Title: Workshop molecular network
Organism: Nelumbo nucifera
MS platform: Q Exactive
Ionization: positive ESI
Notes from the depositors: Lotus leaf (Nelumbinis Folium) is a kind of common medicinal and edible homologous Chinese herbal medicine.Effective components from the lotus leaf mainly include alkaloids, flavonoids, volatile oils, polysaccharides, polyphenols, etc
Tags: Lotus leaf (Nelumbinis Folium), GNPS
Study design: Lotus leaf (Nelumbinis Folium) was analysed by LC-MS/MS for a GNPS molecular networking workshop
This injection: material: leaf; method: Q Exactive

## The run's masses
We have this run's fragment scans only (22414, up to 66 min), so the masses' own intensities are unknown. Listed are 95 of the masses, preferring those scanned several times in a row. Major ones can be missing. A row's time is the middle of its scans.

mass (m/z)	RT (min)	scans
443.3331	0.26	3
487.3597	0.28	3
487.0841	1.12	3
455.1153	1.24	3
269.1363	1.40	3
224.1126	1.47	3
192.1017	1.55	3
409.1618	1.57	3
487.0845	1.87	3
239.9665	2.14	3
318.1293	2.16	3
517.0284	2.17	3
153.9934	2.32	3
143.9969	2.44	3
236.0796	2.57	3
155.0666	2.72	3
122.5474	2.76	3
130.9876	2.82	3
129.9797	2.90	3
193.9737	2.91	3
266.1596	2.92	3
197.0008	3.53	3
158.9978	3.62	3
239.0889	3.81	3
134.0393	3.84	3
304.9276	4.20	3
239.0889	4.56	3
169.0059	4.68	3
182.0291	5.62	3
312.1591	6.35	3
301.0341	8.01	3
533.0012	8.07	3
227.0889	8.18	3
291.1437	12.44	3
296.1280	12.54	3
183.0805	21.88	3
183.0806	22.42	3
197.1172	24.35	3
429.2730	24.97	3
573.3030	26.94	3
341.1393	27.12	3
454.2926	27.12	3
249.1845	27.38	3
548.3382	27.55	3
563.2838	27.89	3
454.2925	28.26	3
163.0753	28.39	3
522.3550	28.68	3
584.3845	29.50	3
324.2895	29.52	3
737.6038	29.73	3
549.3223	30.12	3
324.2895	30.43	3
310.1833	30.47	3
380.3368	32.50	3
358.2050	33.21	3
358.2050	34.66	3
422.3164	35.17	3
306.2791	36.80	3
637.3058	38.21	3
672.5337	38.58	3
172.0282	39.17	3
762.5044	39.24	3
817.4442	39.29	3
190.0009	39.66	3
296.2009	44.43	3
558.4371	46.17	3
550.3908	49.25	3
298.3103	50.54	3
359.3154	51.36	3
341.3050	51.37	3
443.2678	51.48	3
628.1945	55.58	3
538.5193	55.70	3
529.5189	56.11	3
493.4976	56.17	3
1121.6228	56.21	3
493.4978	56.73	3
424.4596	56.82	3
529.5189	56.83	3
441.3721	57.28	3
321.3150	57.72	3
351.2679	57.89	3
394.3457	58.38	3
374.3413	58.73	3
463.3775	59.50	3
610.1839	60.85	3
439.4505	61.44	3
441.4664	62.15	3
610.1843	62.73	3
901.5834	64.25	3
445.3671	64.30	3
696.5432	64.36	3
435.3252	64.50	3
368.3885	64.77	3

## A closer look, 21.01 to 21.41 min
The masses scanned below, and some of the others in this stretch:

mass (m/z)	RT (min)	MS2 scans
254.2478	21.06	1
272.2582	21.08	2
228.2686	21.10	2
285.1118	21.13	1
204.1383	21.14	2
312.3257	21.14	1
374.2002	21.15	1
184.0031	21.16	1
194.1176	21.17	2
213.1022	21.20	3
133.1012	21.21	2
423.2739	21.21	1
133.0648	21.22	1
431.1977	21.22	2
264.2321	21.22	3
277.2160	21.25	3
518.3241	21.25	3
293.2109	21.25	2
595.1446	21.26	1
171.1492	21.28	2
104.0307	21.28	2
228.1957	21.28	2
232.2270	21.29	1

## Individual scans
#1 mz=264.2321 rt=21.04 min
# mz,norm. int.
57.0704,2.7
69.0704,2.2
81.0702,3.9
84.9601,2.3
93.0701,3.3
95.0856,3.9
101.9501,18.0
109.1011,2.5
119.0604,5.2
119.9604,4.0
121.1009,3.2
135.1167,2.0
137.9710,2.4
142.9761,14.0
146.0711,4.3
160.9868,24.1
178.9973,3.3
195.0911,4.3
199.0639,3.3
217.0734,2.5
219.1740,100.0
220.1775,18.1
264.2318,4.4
Composition C17H30NO+; not identified further. Class: Benzene and substituted derivatives.
Peaks: m/z 219.1740 C15H23O+; m/z 264.2318 C17H30NO+ (precursor)

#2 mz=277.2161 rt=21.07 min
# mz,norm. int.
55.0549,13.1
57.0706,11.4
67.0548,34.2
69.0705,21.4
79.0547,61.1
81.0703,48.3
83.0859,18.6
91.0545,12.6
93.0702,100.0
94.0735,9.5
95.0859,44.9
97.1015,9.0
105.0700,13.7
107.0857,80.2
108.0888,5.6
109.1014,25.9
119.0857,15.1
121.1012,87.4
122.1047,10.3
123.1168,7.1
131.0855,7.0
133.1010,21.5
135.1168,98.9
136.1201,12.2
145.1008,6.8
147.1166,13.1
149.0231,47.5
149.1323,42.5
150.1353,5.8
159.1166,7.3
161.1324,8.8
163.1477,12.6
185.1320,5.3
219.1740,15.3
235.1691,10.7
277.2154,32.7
Composition C18H29O2+; not identified further.
Peaks: m/z 55.0549 C4H7+; m/z 57.0706 C4H9+; m/z 67.0548 C5H7+; m/z 69.0705 C5H9+; m/z 79.0547 C6H7+; m/z 81.0703 C6H9+; m/z 83.0859 C6H11+; m/z 91.0545 C7H7+; m/z 93.0702 C7H9+; m/z 95.0859 C7H11+; m/z 97.1015 C7H13+; m/z 105.0700 C8H9+; m/z 107.0857 C8H11+; m/z 109.1014 C8H13+; m/z 119.0857 C9H11+; m/z 121.1012 C9H13+; m/z 123.1168 C9H15+; m/z 131.0855 C10H11+; m/z 133.1010 C10H13+; m/z 135.1168 C10H15+; m/z 145.1008 C11H13+; m/z 147.1166 C11H15+; m/z 149.1323 C11H17+; m/z 159.1166 C12H15+; m/z 161.1324 C12H17+; m/z 163.1477 C12H19+; m/z 219.1740 C15H23O+; m/z 235.1691 C15H23O2+; m/z 277.2154 C18H29O2+ (precursor)

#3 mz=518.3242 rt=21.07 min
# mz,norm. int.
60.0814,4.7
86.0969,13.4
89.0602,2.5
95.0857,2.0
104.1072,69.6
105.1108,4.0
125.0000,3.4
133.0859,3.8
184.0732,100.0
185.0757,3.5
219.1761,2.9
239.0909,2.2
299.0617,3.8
Level 3: LPC 18:3 | C26H48NO7P | [M+H]+.
Peaks: m/z 60.0814 C3H10N+; m/z 86.0969 C5H12N+; m/z 104.1072 C5H14NO+; m/z 184.0732 C5H15NO4P+

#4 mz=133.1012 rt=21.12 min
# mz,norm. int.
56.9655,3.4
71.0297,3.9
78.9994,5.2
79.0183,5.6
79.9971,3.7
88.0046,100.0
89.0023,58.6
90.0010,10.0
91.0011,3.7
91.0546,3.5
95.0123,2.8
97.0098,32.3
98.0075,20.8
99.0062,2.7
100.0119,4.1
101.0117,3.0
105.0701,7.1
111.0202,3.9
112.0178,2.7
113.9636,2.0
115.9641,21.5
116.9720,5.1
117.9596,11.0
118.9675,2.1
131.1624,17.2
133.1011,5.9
Composition C10H13+; not identified further. May be an in-source fragment. Some main peaks are unassigned, so the spectrum may be mixed.

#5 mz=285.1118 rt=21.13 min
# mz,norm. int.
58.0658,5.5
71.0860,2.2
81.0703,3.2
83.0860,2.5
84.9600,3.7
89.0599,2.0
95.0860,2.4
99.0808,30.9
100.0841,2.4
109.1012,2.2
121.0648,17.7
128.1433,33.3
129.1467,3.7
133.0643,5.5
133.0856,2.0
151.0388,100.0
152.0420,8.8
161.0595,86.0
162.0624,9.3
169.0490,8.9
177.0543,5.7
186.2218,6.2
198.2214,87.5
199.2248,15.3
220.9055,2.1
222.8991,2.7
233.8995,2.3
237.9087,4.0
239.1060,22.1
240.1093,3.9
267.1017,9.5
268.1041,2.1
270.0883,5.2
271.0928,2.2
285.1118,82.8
C17H17O4+; most likely C17H16O4 as [M+H]+. No structure assigned.
Peaks: m/z 99.0808 C6H11O+; m/z 121.0648 C8H9O+; m/z 133.0643 C9H9O+; m/z 151.0388 C8H7O3+; m/z 161.0595 C10H9O2+; m/z 169.0490 C8H9O4+; m/z 177.0543 C10H9O3+; m/z 239.1060 C16H15O2+; m/z 267.1017 C17H15O3+; m/z 285.1118 C17H17O4+ (precursor)
Ranked candidates for C17H16O4 [M+H]+: Isoliquiritigenin 4,4'-dimethyl ether, COc1ccc(C=CC(=O)c2ccc(OC)cc2O)cc1: 0.06; COc1ccc(C2CC(=O)c3ccc(OC)cc3O2)cc1: 0.04; none of these: 0.90

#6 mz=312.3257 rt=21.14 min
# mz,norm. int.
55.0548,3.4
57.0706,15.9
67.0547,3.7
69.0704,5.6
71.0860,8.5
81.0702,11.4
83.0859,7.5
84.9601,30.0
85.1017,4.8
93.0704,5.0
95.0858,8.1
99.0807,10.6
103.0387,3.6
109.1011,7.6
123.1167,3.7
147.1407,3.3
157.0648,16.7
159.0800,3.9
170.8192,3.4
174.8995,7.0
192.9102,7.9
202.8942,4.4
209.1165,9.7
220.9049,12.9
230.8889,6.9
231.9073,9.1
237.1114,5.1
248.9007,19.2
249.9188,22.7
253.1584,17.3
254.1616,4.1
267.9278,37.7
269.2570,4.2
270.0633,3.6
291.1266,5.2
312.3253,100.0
Ion formula probably C20H42NO+. The call may need more than this one scan.

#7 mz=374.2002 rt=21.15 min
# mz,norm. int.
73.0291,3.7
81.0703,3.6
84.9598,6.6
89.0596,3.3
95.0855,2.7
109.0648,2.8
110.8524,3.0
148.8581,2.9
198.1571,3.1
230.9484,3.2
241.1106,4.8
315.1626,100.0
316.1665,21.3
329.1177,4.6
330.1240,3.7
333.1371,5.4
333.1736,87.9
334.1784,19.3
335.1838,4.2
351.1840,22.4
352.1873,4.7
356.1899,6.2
Formula candidates: C18H32NO5S+ 0.20. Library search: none.

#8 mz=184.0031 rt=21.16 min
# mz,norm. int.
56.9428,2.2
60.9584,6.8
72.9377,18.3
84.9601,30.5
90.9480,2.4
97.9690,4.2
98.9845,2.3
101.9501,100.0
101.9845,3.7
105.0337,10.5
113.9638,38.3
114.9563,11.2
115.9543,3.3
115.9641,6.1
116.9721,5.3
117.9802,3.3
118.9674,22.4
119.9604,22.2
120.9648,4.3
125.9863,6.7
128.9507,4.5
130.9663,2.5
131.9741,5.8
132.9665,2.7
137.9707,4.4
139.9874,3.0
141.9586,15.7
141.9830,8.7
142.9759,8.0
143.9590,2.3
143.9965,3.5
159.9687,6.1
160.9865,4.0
Likely inorganic or metal-containing ion.

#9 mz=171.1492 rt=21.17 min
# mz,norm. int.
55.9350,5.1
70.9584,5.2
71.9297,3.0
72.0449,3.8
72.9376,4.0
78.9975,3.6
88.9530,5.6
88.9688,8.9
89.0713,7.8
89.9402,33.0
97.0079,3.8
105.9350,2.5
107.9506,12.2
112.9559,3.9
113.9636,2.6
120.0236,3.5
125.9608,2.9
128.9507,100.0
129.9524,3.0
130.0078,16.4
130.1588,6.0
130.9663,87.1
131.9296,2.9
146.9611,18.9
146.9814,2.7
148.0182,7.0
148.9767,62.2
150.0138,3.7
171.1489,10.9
Ion formula probably C9H19N2O+. The call may need more than this one scan. Some main peaks are unassigned, so the spectrum may be mixed.

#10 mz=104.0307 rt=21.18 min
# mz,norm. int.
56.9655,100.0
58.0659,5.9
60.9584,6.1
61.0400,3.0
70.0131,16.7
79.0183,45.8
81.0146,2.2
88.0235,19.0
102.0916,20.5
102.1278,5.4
No confident formula. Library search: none.

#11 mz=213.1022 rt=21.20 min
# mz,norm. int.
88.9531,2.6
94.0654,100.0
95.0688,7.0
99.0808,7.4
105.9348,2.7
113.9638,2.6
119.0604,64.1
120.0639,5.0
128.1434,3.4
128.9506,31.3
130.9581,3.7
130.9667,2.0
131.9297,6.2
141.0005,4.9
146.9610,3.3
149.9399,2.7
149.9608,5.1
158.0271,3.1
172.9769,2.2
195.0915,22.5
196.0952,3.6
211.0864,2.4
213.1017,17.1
[M+H]+ of C13H12N2O, probably 1,3-Diphenylurea, O=C(Nc1ccccc1)Nc1ccccc1. Class: Benzene and substituted derivatives.
Peaks: m/z 94.0654 C6H8N+; m/z 119.0604 C7H7N2+; m/z 195.0915 C13H11N2+; m/z 213.1017 C13H13N2O+ (precursor)
Ranked candidates for C13H12N2O [M+H]+: 1,3-Diphenylurea, O=C(Nc1ccccc1)Nc1ccccc1: 0.73; none of these: 0.27

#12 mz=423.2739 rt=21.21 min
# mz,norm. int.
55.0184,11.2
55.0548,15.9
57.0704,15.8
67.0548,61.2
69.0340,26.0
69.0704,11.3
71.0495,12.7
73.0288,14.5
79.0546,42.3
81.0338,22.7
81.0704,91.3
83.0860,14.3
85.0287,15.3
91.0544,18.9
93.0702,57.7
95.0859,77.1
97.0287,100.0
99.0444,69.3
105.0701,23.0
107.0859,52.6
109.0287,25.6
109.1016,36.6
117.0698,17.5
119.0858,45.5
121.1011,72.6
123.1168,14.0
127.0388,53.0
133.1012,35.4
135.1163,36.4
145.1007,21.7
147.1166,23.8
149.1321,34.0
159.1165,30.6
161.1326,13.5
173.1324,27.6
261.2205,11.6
Composition C24H39O6+; not identified further.
Peaks: m/z 55.0184 C3H3O+; m/z 55.0548 C4H7+; m/z 57.0704 C4H9+; m/z 67.0548 C5H7+; m/z 69.0340 C4H5O+; m/z 69.0704 C5H9+; m/z 71.0495 C4H7O+; m/z 73.0288 C3H5O2+; m/z 79.0546 C6H7+; m/z 81.0338 C5H5O+; m/z 81.0704 C6H9+; m/z 83.0860 C6H11+; m/z 85.0287 C4H5O2+; m/z 91.0544 C7H7+; m/z 93.0702 C7H9+; m/z 95.0859 C7H11+; m/z 97.0287 C5H5O2+; m/z 99.0444 C5H7O2+; m/z 105.0701 C8H9+; m/z 107.0859 C8H11+; m/z 109.0287 C6H5O2+; m/z 109.1016 C8H13+; m/z 117.0698 C9H9+; m/z 119.0858 C9H11+; m/z 121.1011 C9H13+; m/z 123.1168 C9H15+; m/z 127.0388 C6H7O3+; m/z 133.1012 C10H13+; m/z 135.1163 C10H15+; m/z 145.1007 C11H13+; m/z 147.1166 C11H15+; m/z 149.1321 C11H17+; m/z 159.1165 C12H15+; m/z 161.1326 C12H17+; m/z 173.1324 C13H17+

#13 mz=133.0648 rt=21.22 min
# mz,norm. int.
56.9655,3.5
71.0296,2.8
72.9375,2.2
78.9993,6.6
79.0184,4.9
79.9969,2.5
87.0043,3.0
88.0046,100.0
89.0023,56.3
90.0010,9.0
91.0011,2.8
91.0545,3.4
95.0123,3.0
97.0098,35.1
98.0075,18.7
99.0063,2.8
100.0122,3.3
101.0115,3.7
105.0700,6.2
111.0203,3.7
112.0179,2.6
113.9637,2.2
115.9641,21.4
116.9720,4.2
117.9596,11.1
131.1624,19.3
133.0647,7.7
Ion formula probably C9H9O+. The call may need more than this one scan. Some main peaks are unassigned, so the spectrum may be mixed.

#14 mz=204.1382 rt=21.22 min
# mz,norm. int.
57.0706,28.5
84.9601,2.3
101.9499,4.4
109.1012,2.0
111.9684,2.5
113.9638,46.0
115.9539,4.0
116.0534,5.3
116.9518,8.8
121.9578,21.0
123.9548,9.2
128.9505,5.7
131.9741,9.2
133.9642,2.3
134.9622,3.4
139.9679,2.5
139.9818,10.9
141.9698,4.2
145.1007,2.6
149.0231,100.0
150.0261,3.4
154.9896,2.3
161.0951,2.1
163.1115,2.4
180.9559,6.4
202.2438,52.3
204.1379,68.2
Ion formula probably C13H18NO+. The call may need more than this one scan. Some main peaks are unassigned, so the spectrum may be mixed.

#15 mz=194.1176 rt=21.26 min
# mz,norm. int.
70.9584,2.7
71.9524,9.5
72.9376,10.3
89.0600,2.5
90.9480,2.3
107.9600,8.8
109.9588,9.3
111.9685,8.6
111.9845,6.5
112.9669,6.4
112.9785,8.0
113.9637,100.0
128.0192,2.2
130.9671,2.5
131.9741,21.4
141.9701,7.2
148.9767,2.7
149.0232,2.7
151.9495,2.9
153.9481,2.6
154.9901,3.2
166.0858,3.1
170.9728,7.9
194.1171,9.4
Ion formula probably C11H16NO2+. The call may need more than this one scan. Some main peaks are unassigned, so the spectrum may be mixed.

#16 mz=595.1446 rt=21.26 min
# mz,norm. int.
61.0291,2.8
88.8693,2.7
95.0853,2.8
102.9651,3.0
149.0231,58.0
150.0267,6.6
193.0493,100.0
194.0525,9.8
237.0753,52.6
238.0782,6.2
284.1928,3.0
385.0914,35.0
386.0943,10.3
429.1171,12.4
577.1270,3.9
[M+H]+ of C30H26O13; a weak lead is O=C(O)c1ccc(C(=O)OCCOC(=O)c2ccc(C(=O)OCCOC(=O)c3ccc(C(=O)OCCO)cc3)cc2)cc1 or something close to it.
Peaks: m/z 149.0231 C8H5O3+; m/z 193.0493 C10H9O4+; m/z 237.0753 C12H13O5+; m/z 385.0914 C20H17O8+
Ranked candidates for C30H26O13 [M+H]+: O=C(O)c1ccc(C(=O)OCCOC(=O)c2ccc(C(=O)OCCOC(=O)c3ccc(C(=O)OCCO)cc3)cc2)cc1: 0.36; none of these: 0.64

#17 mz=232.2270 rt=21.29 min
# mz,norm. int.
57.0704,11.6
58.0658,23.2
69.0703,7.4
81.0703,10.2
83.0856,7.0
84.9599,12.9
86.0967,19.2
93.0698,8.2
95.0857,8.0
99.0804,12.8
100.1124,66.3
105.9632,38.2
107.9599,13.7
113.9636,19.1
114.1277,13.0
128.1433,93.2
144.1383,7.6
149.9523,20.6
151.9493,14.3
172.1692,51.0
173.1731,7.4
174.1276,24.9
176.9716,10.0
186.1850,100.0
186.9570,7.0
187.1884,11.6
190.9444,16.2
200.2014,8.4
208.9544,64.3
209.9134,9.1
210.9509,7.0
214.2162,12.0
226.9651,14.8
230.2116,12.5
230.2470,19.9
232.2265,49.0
Ion formula probably C13H30NO2+.
Peaks: m/z 57.0704 C4H9+; m/z 58.0658 C3H8N+; m/z 69.0703 C5H9+; m/z 81.0703 C6H9+; m/z 83.0856 C6H11+; m/z 86.0967 C5H12N+; m/z 93.0698 C7H9+; m/z 95.0857 C7H11+; m/z 99.0804 C6H11O+; m/z 100.1124 C6H14N+; m/z 114.1277 C7H16N+; m/z 128.1433 C8H18N+; m/z 144.1383 C8H18NO+; m/z 172.1692 C10H22NO+; m/z 186.1850 C11H24NO+; m/z 200.2014 C12H26NO+; m/z 214.2162 C13H28NO+; m/z 232.2265 C13H30NO2+ (precursor)

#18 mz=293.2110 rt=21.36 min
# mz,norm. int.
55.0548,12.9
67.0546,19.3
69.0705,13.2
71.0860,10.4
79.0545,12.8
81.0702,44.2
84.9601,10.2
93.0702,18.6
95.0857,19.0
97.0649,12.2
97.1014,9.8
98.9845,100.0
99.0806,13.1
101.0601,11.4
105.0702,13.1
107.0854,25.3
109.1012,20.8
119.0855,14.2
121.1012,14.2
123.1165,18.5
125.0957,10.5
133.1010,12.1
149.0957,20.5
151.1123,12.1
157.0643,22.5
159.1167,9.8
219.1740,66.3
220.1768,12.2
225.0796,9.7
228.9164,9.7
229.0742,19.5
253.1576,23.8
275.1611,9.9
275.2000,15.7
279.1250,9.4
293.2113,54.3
Composition C18H29O3+; not identified further.
Peaks: m/z 55.0548 C4H7+; m/z 67.0546 C5H7+; m/z 69.0705 C5H9+; m/z 71.0860 C5H11+; m/z 79.0545 C6H7+; m/z 81.0702 C6H9+; m/z 93.0702 C7H9+; m/z 95.0857 C7H11+; m/z 97.0649 C6H9O+; m/z 97.1014 C7H13+; m/z 99.0806 C6H11O+; m/z 101.0601 C5H9O2+; m/z 105.0702 C8H9+; m/z 107.0854 C8H11+; m/z 109.1012 C8H13+; m/z 119.0855 C9H11+; m/z 121.1012 C9H13+; m/z 123.1165 C9H15+; m/z 125.0957 C8H13O+; m/z 133.1010 C10H13+; m/z 149.0957 C10H13O+; m/z 151.1123 C10H15O+; m/z 157.0643 C11H9O+; m/z 159.1167 C12H15+; m/z 219.1740 C15H23O+; m/z 275.2000 C18H27O2+; m/z 293.2113 C18H29O3+ (precursor)

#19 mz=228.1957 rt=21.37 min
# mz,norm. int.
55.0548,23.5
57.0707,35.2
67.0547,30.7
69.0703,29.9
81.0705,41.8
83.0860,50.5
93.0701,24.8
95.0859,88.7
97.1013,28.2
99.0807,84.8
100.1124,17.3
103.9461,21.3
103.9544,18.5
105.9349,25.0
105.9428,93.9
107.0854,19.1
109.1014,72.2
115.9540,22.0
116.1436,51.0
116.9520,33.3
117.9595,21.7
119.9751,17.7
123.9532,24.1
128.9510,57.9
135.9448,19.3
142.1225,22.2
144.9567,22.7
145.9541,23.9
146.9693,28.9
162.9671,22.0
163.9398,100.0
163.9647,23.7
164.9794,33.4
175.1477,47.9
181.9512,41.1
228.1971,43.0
Composition C13H26NO2+; not identified further.
Peaks: m/z 55.0548 C4H7+; m/z 57.0707 C4H9+; m/z 67.0547 C5H7+; m/z 69.0703 C5H9+; m/z 81.0705 C6H9+; m/z 83.0860 C6H11+; m/z 93.0701 C7H9+; m/z 95.0859 C7H11+; m/z 97.1013 C7H13+; m/z 99.0807 C6H11O+; m/z 107.0854 C8H11+; m/z 109.1014 C8H13+; m/z 175.1477 C13H19+; m/z 228.1971 C13H26NO2+ (precursor)

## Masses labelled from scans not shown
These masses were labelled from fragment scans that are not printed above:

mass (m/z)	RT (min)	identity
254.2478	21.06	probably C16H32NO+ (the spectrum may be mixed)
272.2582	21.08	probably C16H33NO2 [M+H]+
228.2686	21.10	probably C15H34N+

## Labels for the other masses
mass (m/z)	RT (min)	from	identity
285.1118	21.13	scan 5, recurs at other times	probably C17H16O4 [M+H]+ (perhaps background, or a peak's tail)
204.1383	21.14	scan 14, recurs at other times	tentatively C13H18NO+ (the spectrum may be mixed) (perhaps background, or a peak's tail)
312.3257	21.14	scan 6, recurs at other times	tentatively C20H42NO+ (perhaps background, or a peak's tail)
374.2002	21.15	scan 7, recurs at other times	unknown (perhaps background, or a peak's tail)
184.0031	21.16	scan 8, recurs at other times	probably an inorganic or metal-containing ion (perhaps background, or a peak's tail)
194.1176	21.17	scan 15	tentatively C11H16NO2+ (the spectrum may be mixed)
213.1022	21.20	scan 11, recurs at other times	likely 1,3-Diphenylurea, C13H12N2O [M+H]+, usually a lab contaminant (perhaps background, or a peak's tail)
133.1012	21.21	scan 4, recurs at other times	probably C10H13+ (the spectrum may be mixed) (perhaps background, or a peak's tail)
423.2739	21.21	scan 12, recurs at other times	C24H39O6+ (perhaps background, or a peak's tail)
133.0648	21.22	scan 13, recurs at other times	tentatively C9H9O+ (the spectrum may be mixed) (perhaps background, or a peak's tail)
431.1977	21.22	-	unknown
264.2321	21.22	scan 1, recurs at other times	C17H30NO+ (perhaps background, or a peak's tail)
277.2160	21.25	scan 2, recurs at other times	C18H29O2+ (perhaps background, or a peak's tail)
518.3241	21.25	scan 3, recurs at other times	LPC 18:3, C26H48NO7P [M+H]+ (perhaps background, or a peak's tail)
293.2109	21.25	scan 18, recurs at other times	C18H29O3+ (perhaps background, or a peak's tail)
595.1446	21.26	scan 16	tentatively O=C(O)c1ccc(C(=O)OCCOC(=O)c2ccc(C(=O)OCCOC(=O)c3ccc(C(=O)OCCO)cc3)cc2)cc1 or an isomer, C30H26O13 [M+H]+, usually a lab contaminant
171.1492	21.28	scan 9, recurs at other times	tentatively C9H19N2O+ (the spectrum may be mixed) (perhaps background, or a peak's tail)
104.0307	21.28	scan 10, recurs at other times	unknown (perhaps background, or a peak's tail)
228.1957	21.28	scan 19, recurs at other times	C13H26NO2+ (perhaps background, or a peak's tail)
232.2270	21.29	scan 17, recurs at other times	tentatively C13H30NO2+ (perhaps background, or a peak's tail)